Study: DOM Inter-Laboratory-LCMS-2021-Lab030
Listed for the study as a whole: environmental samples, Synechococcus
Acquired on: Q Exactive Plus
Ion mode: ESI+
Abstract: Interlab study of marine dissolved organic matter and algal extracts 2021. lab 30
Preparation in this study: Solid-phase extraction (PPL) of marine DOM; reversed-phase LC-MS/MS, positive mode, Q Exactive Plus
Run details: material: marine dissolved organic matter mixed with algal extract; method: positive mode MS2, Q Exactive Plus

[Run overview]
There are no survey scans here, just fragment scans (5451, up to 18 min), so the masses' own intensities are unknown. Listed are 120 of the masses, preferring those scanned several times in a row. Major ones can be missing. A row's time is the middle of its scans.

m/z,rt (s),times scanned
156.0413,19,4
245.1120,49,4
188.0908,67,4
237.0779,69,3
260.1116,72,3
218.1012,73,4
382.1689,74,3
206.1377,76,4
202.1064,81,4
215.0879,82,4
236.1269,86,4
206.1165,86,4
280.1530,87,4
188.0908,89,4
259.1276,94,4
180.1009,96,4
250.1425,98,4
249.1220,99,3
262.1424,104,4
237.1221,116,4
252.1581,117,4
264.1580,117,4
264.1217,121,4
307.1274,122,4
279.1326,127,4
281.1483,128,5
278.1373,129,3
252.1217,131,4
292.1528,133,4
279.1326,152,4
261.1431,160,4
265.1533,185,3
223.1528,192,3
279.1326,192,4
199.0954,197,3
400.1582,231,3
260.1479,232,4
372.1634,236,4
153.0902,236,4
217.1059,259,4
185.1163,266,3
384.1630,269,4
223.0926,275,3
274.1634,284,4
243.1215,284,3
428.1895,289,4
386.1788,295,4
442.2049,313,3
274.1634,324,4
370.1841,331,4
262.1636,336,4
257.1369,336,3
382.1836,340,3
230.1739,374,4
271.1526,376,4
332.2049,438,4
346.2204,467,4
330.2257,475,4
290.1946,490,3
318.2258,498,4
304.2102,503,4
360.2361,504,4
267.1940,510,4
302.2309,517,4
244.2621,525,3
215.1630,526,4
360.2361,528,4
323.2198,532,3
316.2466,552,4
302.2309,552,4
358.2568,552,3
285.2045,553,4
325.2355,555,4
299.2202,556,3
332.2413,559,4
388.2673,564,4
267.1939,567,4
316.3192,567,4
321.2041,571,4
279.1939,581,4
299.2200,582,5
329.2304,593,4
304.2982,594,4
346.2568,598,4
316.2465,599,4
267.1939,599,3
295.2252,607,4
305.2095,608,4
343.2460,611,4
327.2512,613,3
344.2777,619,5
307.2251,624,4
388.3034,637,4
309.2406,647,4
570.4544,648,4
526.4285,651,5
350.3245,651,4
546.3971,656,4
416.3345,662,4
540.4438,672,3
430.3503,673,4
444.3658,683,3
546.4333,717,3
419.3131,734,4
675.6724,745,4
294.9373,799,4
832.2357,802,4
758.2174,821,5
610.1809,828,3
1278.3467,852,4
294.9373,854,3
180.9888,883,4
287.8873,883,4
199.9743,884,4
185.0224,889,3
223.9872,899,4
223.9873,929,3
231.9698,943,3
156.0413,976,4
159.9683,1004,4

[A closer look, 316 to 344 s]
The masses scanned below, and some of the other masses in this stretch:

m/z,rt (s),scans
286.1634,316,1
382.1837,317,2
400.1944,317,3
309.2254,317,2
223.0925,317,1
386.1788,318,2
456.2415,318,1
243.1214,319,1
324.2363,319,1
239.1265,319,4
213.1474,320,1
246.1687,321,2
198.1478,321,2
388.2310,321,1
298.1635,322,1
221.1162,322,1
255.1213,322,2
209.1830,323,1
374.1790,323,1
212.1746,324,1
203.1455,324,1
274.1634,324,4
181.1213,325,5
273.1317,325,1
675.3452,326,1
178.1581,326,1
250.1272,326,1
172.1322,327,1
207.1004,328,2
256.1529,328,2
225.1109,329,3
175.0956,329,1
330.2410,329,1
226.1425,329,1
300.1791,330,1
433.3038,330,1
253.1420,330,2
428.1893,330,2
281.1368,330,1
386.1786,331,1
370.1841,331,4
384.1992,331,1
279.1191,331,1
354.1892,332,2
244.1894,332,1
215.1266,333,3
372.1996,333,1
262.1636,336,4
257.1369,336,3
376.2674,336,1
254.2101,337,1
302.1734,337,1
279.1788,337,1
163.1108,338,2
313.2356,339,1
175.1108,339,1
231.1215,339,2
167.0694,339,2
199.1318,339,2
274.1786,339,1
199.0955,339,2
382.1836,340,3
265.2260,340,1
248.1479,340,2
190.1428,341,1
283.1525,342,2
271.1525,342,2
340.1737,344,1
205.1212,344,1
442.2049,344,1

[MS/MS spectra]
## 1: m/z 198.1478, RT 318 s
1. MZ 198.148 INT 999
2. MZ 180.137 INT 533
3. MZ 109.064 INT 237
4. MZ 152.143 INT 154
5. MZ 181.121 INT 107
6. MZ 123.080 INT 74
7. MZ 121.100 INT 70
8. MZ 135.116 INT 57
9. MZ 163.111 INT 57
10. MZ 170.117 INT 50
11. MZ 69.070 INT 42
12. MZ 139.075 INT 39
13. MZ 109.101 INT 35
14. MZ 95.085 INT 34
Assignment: Ion formula C11H20NO2+; adduct and structure open.
Annotated peaks: 198.148: C11H20NO2+ precursor; 181.121: C11H17O2+; 180.137: C11H18NO+; 170.117: C9H16NO2+; 163.111: C11H15O+; 152.143: C10H18N+; 139.075: C8H11O2+; 135.116: C10H15+; 123.080: C8H11O+; 109.101: C8H13+; 109.064: C7H9O+; 95.085: C7H11+; 69.070: C5H9+

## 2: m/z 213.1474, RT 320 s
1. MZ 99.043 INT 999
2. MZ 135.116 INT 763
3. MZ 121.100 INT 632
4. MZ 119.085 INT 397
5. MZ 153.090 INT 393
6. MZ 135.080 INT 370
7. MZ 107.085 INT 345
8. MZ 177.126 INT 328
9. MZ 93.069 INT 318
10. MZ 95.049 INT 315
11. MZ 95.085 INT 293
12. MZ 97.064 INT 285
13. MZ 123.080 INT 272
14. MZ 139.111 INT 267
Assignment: Likely formula C12H20O3 ([M+H]+, ion C12H21O3+).
Annotated peaks: 177.126: C12H17O+; 153.090: C9H13O2+; 139.111: C9H15O+; 135.116: C10H15+; 135.080: C9H11O+; 123.080: C8H11O+; 119.085: C9H11+; 107.085: C8H11+; 99.043: C5H7O2+; 97.064: C6H9O+; 95.085: C7H11+; 95.049: C6H7O+; 93.069: C7H9+

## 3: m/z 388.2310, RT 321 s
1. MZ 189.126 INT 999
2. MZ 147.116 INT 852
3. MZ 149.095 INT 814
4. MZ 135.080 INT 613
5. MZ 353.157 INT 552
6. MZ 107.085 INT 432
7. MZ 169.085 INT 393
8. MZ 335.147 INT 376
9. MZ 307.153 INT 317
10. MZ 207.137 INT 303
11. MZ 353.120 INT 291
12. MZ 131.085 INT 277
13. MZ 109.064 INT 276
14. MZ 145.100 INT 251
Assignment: Likely formula C19H30O7 ([M+NH4]+, ion C19H34NO7+).
Annotated peaks: 307.153: C17H23O5+; 207.137: C13H19O2+; 189.126: C13H17O+; 169.085: C9H13O3+; 149.095: C10H13O+; 147.116: C11H15+; 145.100: C11H13+; 135.080: C9H11O+; 131.085: C10H11+; 109.064: C7H9O+; 107.085: C8H11+

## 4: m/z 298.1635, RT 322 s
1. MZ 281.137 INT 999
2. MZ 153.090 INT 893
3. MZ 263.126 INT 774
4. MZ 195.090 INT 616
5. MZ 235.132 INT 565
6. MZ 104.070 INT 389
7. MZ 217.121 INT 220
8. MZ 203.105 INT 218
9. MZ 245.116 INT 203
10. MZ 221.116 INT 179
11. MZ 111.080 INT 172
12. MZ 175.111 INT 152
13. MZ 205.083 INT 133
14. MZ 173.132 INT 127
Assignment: Ion formula C15H24NO5+; adduct and structure open.
Annotated peaks: 281.137: C15H21O5+; 263.126: C15H19O4+; 245.116: C15H17O3+; 235.132: C14H19O3+; 221.116: C13H17O3+; 217.121: C14H17O2+; 203.105: C13H15O2+; 175.111: C12H15O+; 173.132: C13H17+; 153.090: C9H13O2+; 111.080: C7H11O+

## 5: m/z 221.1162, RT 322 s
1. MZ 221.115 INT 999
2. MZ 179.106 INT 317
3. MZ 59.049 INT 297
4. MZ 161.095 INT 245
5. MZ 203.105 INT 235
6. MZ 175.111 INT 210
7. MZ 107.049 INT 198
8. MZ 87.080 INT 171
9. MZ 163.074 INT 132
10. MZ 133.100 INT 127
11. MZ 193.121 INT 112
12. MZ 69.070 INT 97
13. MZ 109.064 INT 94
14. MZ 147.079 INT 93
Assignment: Ion formula C13H17O3+; adduct and structure open.
Annotated peaks: 221.115: C13H17O3+ precursor; 203.105: C13H15O2+; 193.121: C12H17O2+; 179.106: C11H15O2+; 175.111: C12H15O+; 163.074: C10H11O2+; 161.095: C11H13O+; 147.079: C10H11O+; 133.100: C10H13+; 109.064: C7H9O+; 107.049: C7H7O+; 87.080: C5H11O+; 69.070: C5H9+; 59.049: C3H7O+

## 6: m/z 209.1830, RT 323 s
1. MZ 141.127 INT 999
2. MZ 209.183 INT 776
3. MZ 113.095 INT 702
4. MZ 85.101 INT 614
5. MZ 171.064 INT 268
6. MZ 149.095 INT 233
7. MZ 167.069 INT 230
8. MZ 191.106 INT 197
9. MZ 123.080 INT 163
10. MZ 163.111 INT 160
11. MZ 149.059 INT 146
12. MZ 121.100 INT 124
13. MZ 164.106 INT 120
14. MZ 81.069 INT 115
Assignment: No formula scored well. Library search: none.

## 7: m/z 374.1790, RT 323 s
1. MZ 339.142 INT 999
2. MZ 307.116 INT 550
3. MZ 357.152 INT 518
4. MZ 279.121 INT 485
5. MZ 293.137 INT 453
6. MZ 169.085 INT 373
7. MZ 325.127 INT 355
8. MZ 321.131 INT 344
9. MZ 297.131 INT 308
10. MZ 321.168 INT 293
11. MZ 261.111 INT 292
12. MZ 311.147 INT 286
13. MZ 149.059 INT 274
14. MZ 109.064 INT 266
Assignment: Likely formula C17H24O8 ([M+NH4]+, ion C17H28NO8+).
Annotated peaks: 357.152: C17H25O8+; 339.142: C17H23O7+; 325.127: C16H21O7+; 321.131: C17H21O6+; 311.147: C16H23O6+; 307.116: C16H19O6+; 297.131: C15H21O6+; 293.137: C16H21O5+; 279.121: C15H19O5+; 261.111: C15H17O4+; 169.085: C9H13O3+; 149.059: C9H9O2+; 109.064: C7H9O+

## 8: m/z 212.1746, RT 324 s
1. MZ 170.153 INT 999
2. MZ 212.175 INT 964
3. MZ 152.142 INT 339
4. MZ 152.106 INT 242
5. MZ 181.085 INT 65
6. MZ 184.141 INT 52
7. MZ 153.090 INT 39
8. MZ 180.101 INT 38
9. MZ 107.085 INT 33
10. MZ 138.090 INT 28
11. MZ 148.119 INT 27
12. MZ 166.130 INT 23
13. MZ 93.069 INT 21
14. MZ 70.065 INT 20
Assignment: Likely formula C11H21N3O ([M+H]+, ion C11H22N3O+).
Annotated peaks: 212.175: C11H22N3O+ precursor; 170.153: C10H20NO+; 152.142: C10H18N+; 152.106: C9H14NO+

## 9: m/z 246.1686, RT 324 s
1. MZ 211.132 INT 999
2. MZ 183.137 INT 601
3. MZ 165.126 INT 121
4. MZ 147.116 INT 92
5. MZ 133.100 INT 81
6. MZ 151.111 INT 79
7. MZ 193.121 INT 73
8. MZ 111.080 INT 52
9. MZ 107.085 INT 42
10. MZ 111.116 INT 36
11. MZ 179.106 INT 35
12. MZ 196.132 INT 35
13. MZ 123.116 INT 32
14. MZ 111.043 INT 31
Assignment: Likely formula C12H20O4 ([M+NH4]+, ion C12H24NO4+).
Annotated peaks: 211.132: C12H19O3+; 193.121: C12H17O2+; 183.137: C11H19O2+; 165.126: C11H17O+; 151.111: C10H15O+; 147.116: C11H15+; 133.100: C10H13+; 111.080: C7H11O+; 107.085: C8H11+

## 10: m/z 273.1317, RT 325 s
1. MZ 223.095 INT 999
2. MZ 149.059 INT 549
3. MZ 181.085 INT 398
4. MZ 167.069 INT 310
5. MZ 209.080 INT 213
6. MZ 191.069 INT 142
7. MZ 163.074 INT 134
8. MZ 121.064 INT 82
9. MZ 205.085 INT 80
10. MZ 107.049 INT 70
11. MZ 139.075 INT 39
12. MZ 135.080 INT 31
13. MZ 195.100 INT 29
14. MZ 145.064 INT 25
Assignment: Likely formula C13H20O6 ([M+H]+, ion C13H21O6+).
Annotated peaks: 223.095: C12H15O4+; 209.080: C11H13O4+; 205.085: C12H13O3+; 191.069: C11H11O3+; 181.085: C10H13O3+; 167.069: C9H11O3+; 163.074: C10H11O2+; 149.059: C9H9O2+; 121.064: C8H9O+; 107.049: C7H7O+

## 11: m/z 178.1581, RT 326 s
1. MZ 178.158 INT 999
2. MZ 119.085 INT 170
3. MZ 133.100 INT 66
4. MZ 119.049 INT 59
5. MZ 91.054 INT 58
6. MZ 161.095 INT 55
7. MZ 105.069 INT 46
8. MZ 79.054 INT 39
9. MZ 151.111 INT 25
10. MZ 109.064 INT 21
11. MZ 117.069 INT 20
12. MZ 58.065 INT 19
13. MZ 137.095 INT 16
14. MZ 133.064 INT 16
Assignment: Likely formula C12H19N ([M+H]+, ion C12H20N+).
Annotated peaks: 178.158: C12H20N+ precursor; 133.100: C10H13+; 119.085: C9H11+; 105.069: C8H9+; 91.054: C7H7+; 79.054: C6H7+; 58.065: C3H8N+

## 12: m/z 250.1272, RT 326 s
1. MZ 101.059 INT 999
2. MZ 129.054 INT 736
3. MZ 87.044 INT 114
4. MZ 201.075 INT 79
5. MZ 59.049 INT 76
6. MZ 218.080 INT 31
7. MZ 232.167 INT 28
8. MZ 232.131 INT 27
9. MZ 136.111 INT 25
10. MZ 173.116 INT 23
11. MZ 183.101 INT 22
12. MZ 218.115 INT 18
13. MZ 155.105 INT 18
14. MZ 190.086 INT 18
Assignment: Likely formula C10H16O6 ([M+NH4]+, ion C10H20NO6+).
Annotated peaks: 201.075: C9H13O5+; 129.054: C6H9O3+; 101.059: C5H9O2+; 87.044: C4H7O2+; 59.049: C3H7O+

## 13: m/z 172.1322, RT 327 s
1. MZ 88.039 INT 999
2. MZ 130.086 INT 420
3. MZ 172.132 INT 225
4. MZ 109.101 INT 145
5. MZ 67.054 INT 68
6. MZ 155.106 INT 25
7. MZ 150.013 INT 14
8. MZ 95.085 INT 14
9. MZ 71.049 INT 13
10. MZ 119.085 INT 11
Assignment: Ion formula C9H18NO2+; adduct and structure open.
Annotated peaks: 172.132: C9H18NO2+ precursor; 130.086: C6H12NO2+; 109.101: C8H13+; 88.039: C3H6NO2+; 67.054: C5H7+

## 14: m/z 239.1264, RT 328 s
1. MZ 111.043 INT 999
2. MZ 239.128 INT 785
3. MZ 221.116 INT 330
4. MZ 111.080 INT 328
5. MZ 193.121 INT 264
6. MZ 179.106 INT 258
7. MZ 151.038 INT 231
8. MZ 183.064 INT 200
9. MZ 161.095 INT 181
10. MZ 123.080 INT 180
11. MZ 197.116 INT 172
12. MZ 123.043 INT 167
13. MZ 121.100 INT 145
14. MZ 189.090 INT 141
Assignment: Ion formula C13H19O4+; adduct and structure open.
Annotated peaks: 239.128: C13H19O4+ precursor; 221.116: C13H17O3+; 197.116: C11H17O3+; 193.121: C12H17O2+; 189.090: C12H13O2+; 183.064: C9H11O4+; 179.106: C11H15O2+; 161.095: C11H13O+; 151.038: C8H7O3+; 123.080: C8H11O+; 123.043: C7H7O2+; 111.080: C7H11O+; 111.043: C6H7O2+

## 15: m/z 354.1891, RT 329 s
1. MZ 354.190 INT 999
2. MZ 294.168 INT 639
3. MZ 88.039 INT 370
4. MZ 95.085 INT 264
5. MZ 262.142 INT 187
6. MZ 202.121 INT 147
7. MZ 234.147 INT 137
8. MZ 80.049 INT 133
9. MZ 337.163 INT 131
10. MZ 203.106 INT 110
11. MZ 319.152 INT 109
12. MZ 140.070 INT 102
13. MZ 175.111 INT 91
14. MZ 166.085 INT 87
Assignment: Ion formula C18H28NO6+; adduct and structure open.
Annotated peaks: 354.190: C18H28NO6+ precursor; 337.163: C18H25O6+; 319.152: C18H23O5+; 294.168: C16H24NO4+; 262.142: C15H20NO3+; 234.147: C14H20NO2+; 203.106: C13H15O2+; 202.121: C13H16NO+; 175.111: C12H15O+; 166.085: C9H12NO2+; 140.070: C7H10NO2+; 95.085: C7H11+; 88.039: C3H6NO2+; 80.049: C5H6N+

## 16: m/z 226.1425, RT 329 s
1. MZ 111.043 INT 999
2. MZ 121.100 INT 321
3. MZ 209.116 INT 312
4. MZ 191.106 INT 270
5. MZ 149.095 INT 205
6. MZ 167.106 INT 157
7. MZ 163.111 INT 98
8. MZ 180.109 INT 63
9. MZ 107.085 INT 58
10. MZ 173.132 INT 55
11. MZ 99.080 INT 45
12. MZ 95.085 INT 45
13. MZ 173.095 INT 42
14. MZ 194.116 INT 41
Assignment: Ion formula C12H20NO3+; adduct and structure open.
Annotated peaks: 209.116: C12H17O3+; 194.116: C11H16NO2+; 191.106: C12H15O2+; 173.095: C12H13O+; 167.106: C10H15O2+; 163.111: C11H15O+; 149.095: C10H13O+; 111.043: C6H7O2+; 107.085: C8H11+; 99.080: C6H11O+; 95.085: C7H11+

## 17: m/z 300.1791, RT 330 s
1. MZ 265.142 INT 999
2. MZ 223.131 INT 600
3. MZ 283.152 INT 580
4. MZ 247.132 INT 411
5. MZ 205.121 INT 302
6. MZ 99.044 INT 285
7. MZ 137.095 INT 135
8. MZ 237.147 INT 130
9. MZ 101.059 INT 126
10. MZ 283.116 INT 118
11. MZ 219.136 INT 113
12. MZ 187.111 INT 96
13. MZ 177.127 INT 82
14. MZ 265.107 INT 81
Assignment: Likely formula C15H22O5 ([M+NH4]+, ion C15H26NO5+).
Annotated peaks: 283.152: C15H23O5+; 265.142: C15H21O4+; 247.132: C15H19O3+; 237.147: C14H21O3+; 223.131: C13H19O3+; 219.136: C14H19O2+; 205.121: C13H17O2+; 187.111: C13H15O+; 177.127: C12H17O+; 137.095: C9H13O+; 101.059: C5H9O2+; 99.044: C5H7O2+
Chance of each structure for C15H22O5 [M+NH4]+: 0.13 2,5,8,11,14-Pentadecanepentone, CC(=O)CCC(=O)CCC(=O)CCC(=O)CCC(C)=O; 0.87 none of these

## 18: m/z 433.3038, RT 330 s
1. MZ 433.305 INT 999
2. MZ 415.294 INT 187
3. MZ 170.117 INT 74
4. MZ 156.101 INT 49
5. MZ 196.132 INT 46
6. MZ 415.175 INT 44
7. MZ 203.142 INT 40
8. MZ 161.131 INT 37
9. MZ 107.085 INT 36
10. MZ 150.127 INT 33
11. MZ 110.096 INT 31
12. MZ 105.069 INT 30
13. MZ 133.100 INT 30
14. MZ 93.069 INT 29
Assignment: Ion formula C25H41N2O4+; adduct and structure open.
Annotated peaks: 433.305: C25H41N2O4+ precursor; 415.294: C25H39N2O3+; 203.142: C14H19O+; 196.132: C11H18NO2+; 170.117: C9H16NO2+; 161.131: C12H17+; 156.101: C8H14NO2+; 150.127: C10H16N+; 133.100: C10H13+; 110.096: C7H12N+; 107.085: C8H11+; 105.069: C8H9+; 93.069: C7H9+

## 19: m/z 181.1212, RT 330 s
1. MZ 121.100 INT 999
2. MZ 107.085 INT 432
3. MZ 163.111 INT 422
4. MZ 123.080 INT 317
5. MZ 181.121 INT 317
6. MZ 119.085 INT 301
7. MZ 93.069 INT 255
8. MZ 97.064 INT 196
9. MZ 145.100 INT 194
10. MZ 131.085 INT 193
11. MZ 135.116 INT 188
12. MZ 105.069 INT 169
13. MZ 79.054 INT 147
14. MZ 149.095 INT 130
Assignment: Ion formula C11H17O2+; adduct and structure open. Possibly formed in the source.
Annotated peaks: 181.121: C11H17O2+ precursor; 163.111: C11H15O+; 149.095: C10H13O+; 145.100: C11H13+; 135.116: C10H15+; 131.085: C10H11+; 123.080: C8H11O+; 119.085: C9H11+; 107.085: C8H11+; 105.069: C8H9+; 97.064: C6H9O+; 93.069: C7H9+; 79.054: C6H7+

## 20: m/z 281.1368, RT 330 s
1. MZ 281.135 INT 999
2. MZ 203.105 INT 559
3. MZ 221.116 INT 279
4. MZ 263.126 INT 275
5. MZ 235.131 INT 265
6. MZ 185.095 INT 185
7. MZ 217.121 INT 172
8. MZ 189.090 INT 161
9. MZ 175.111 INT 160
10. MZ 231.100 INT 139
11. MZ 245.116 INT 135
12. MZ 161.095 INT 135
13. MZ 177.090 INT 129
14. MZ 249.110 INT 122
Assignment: Ion formula C15H21O5+; adduct and structure open.
Annotated peaks: 281.135: C15H21O5+ precursor; 263.126: C15H19O4+; 249.110: C14H17O4+; 245.116: C15H17O3+; 235.131: C14H19O3+; 231.100: C14H15O3+; 221.116: C13H17O3+; 217.121: C14H17O2+; 203.105: C13H15O2+; 189.090: C12H13O2+; 185.095: C13H13O+; 177.090: C11H13O2+; 175.111: C12H15O+; 161.095: C11H13O+

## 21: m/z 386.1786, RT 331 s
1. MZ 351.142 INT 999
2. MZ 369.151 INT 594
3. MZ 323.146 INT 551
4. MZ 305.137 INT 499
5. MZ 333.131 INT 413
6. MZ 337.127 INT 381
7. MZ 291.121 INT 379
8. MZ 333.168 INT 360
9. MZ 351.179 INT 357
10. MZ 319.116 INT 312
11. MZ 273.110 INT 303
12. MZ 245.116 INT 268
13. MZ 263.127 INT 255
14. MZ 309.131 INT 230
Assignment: Likely formula C18H24O8 ([M+NH4]+, ion C18H28NO8+).
Annotated peaks: 351.142: C18H23O7+; 337.127: C17H21O7+; 333.131: C18H21O6+; 323.146: C17H23O6+; 319.116: C17H19O6+; 309.131: C16H21O6+; 305.137: C17H21O5+; 291.121: C16H19O5+; 273.110: C16H17O4+; 263.127: C15H19O4+; 245.116: C15H17O3+

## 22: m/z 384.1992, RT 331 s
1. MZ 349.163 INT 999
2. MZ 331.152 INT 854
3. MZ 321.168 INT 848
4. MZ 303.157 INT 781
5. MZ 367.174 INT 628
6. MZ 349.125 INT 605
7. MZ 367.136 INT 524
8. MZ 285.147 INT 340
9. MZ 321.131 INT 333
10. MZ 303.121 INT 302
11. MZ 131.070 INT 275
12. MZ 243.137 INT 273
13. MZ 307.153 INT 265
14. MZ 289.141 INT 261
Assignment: Mass differences fit NH3 to 367.174, H2O + NH3 to 349.163. Ranked ion formulas (unconfirmed): C19H30NO7+, score 0.85. Top candidate: [M+NH4]+ of C19H26O7. Assuming C19H30NO7+: fragment formulas: 367.174 C19H27O7+, 349.163 C19H25O6+, 331.152 C19H23O5+, 321.168 C18H25O5+, 321.131 C17H21O6+, 307.153 C17H23O5+, 303.157 C18H23O4+, 303.121 C17H19O5+, 289.141 C17H21O4+, 285.147 C18H21O3+, 243.137 C16H19O2+, 131.070 C6H11O3+. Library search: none.

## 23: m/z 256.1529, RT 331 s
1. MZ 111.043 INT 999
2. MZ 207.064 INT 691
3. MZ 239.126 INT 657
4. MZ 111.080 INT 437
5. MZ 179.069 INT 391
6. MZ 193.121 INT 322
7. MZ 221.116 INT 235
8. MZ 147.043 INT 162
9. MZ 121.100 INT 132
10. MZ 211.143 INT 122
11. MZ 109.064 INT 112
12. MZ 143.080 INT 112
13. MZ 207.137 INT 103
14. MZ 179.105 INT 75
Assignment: Likely formula C13H18O4 ([M+NH4]+, ion C13H22NO4+).
Annotated peaks: 239.126: C13H19O4+; 221.116: C13H17O3+; 193.121: C12H17O2+; 179.105: C11H15O2+; 179.069: C10H11O3+; 111.080: C7H11O+; 111.043: C6H7O2+; 109.064: C7H9O+

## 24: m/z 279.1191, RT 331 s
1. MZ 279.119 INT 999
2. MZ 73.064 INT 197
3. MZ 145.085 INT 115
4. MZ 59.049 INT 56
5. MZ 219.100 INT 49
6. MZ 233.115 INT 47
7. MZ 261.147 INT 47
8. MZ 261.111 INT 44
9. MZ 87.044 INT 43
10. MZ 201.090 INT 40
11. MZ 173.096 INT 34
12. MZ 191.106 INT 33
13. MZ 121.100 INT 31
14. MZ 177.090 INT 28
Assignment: Ion formula C13H20NaO5+; adduct and structure open. Another ion of the same compound would help confirm this.
Annotated peaks: 279.119: C13H20NaO5+ precursor; 219.100: C13H15O3+; 201.090: C13H13O2+; 191.106: C12H15O2+; 177.090: C11H13O2+; 173.096: C12H13O+; 145.085: C7H13O3+; 87.044: C4H7O2+; 73.064: C4H9O+; 59.049: C3H7O+

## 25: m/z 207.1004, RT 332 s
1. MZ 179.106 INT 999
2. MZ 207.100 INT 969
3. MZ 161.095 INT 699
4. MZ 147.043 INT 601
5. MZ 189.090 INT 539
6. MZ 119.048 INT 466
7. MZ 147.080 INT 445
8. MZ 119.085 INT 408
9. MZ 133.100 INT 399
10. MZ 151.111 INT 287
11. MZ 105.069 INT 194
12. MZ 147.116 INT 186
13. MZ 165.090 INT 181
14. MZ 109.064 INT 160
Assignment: Ion formula C12H15O3+; adduct and structure open.
Annotated peaks: 207.100: C12H15O3+ precursor; 189.090: C12H13O2+; 179.106: C11H15O2+; 165.090: C10H13O2+; 161.095: C11H13O+; 151.111: C10H15O+; 147.080: C10H11O+; 147.043: C9H7O2+; 133.100: C10H13+; 119.085: C9H11+; 119.048: C8H7O+; 109.064: C7H9O+; 105.069: C8H9+

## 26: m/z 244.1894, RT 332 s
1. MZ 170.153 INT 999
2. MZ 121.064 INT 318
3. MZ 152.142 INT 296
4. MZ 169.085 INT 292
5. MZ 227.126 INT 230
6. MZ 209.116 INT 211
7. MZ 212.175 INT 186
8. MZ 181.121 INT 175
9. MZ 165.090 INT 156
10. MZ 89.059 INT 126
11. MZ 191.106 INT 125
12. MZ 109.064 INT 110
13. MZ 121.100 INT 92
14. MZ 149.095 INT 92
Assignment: Ion formula C13H26NO3+; adduct and structure open.
Annotated peaks: 181.121: C11H17O2+; 170.153: C10H20NO+; 152.142: C10H18N+; 149.095: C10H13O+; 121.064: C8H9O+; 109.064: C7H9O+

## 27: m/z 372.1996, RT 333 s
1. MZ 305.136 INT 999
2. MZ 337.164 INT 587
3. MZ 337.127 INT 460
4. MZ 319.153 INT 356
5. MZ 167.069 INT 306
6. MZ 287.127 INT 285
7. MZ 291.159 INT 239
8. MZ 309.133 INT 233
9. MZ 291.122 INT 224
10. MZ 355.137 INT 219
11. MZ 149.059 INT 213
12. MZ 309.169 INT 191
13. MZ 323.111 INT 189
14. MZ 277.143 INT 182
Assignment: Likely formula C18H26O7 ([M+NH4]+, ion C18H30NO7+).
Annotated peaks: 309.169: C17H25O5+; 305.136: C17H21O5+; 287.127: C17H19O4+; 277.143: C16H21O4+; 167.069: C9H11O3+; 149.059: C9H9O2+

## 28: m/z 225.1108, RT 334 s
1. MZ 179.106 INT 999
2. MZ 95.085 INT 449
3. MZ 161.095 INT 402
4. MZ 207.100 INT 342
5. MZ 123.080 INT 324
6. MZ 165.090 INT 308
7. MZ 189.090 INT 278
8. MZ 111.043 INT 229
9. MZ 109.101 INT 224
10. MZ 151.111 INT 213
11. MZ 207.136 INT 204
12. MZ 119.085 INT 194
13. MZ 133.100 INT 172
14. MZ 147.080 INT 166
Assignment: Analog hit: Hydroxyphenyllactic acid | O=C(O)C(O)Cc1ccc(O)cc1 | [M+H]+ | delta +42.0470 | +C3H6. That gives C12H16O4 ([M+H]+). The scaffold is a hypothesis.
Annotated peaks: 207.100: C12H15O3+; 189.090: C12H13O2+; 179.106: C11H15O2+; 165.090: C10H13O2+; 161.095: C11H13O+; 151.111: C10H15O+; 147.080: C10H11O+; 133.100: C10H13+; 123.080: C8H11O+; 109.101: C8H13+; 95.085: C7H11+

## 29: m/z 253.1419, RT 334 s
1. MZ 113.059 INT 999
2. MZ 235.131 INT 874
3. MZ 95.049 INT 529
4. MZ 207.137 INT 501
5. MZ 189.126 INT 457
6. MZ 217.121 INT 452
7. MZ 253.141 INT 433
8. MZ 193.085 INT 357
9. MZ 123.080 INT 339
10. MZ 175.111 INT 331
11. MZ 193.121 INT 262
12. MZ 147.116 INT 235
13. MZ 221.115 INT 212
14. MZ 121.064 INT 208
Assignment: Ion formula C14H21O4+; adduct and structure open.
Annotated peaks: 253.141: C14H21O4+ precursor; 235.131: C14H19O3+; 221.115: C13H17O3+; 217.121: C14H17O2+; 207.137: C13H19O2+; 193.121: C12H17O2+; 193.085: C11H13O3+; 189.126: C13H17O+; 175.111: C12H15O+; 147.116: C11H15+; 123.080: C8H11O+; 121.064: C8H9O+; 113.059: C6H9O2+; 95.049: C6H7O+

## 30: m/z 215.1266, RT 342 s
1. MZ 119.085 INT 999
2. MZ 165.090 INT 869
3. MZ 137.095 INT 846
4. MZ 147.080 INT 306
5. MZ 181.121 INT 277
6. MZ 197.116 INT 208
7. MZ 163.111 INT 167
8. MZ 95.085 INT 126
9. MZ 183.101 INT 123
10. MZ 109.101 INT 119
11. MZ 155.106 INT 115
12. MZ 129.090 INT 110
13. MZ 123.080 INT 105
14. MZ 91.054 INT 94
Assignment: Ion formula C11H19O4+; adduct and structure open.
Annotated peaks: 197.116: C11H17O3+; 183.101: C10H15O3+; 165.090: C10H13O2+; 155.106: C9H15O2+; 147.080: C10H11O+; 137.095: C9H13O+; 129.090: C7H13O2+; 123.080: C8H11O+; 119.085: C9H11+; 109.101: C8H13+; 95.085: C7H11+; 91.054: C7H7+

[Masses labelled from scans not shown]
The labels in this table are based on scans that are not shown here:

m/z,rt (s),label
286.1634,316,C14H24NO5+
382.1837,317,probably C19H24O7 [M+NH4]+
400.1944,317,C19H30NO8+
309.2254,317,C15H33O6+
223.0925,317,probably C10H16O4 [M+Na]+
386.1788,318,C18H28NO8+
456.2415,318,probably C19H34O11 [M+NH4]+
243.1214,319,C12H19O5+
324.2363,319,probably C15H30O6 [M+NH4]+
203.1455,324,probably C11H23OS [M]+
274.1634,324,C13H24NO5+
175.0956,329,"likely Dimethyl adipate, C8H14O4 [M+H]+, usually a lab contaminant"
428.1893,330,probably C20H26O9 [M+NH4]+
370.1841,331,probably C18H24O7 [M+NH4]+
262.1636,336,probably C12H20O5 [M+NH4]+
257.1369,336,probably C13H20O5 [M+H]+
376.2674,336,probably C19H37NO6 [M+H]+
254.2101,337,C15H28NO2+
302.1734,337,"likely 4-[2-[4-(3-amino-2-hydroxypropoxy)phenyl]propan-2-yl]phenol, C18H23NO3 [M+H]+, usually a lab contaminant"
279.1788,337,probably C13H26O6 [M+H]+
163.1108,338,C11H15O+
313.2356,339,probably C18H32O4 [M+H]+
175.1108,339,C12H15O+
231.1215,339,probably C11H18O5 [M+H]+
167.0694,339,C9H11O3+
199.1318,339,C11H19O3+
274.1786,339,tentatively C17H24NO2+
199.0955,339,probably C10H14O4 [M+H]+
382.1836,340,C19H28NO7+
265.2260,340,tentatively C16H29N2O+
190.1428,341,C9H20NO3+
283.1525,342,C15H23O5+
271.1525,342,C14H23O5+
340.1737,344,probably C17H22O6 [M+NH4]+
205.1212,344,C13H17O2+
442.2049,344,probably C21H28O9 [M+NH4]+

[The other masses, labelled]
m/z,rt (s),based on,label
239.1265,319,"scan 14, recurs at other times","C13H19O4+ (perhaps background, or a peak's tail)"
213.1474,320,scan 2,probably C12H20O3 [M+H]+
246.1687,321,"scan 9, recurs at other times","probably C12H20O4 [M+NH4]+ (perhaps background, or a peak's tail)"
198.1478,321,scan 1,C11H20NO2+
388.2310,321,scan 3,probably C19H30O7 [M+NH4]+
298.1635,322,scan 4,C15H24NO5+
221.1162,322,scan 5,C13H17O3+
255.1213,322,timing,probably [M+H-H2O]+ of the molecule that gives 273.1317 (C13H20O6)
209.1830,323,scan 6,no label
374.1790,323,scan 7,probably C17H24O8 [M+NH4]+
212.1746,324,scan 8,probably C11H21N3O [M+H]+
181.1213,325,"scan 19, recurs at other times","C11H17O2+ (perhaps background, or a peak's tail)"
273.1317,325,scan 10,probably C13H20O6 [M+H]+
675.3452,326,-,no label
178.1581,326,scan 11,probably C12H19N [M+H]+
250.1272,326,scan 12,probably C10H16O6 [M+NH4]+
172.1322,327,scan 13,C9H18NO2+
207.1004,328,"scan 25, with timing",probably [M+H-H2O]+ of the molecule that gives 225.1109 (C12H16O4)
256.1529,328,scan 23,probably C13H18O4 [M+NH4]+
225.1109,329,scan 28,probably C12H16O4 [M+H]+
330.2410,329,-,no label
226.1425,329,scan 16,C12H20NO3+
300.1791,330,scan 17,probably C15H22O5 [M+NH4]+
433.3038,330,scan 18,C25H41N2O4+
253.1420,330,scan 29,C14H21O4+
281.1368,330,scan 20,C15H21O5+
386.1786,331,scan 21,probably C18H24O8 [M+NH4]+
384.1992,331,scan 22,no label
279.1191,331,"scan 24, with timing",probably [M+Na]+ of the molecule that gives 257.1369 (C13H20O5)
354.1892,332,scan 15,C18H28NO6+
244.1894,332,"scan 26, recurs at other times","C13H26NO3+ (perhaps background, or a peak's tail)"
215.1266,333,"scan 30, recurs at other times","C11H19O4+ (perhaps background, or a peak's tail)"
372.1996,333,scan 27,probably C18H26O7 [M+NH4]+
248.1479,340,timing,probably [M+NH4]+ of the molecule that gives 231.1215 (C11H18O5)

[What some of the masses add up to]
- At 325 s, 2 masses probably come from one molecule, C13H20O6: 273.1317 [M+H]+ and 255.1213 [M+H-H2O]+.
- At 329 s, 2 masses probably come from one molecule, C12H16O4: 225.1109 [M+H]+ and 207.1004 [M+H-H2O]+.
- At 336 s, 2 masses probably come from one molecule, C13H20O5: 257.1369 [M+H]+ and 279.1191 [M+Na]+.
- At 339 s, 2 masses probably come from one molecule, C11H18O5: 231.1215 [M+H]+ and 248.1479 [M+NH4]+.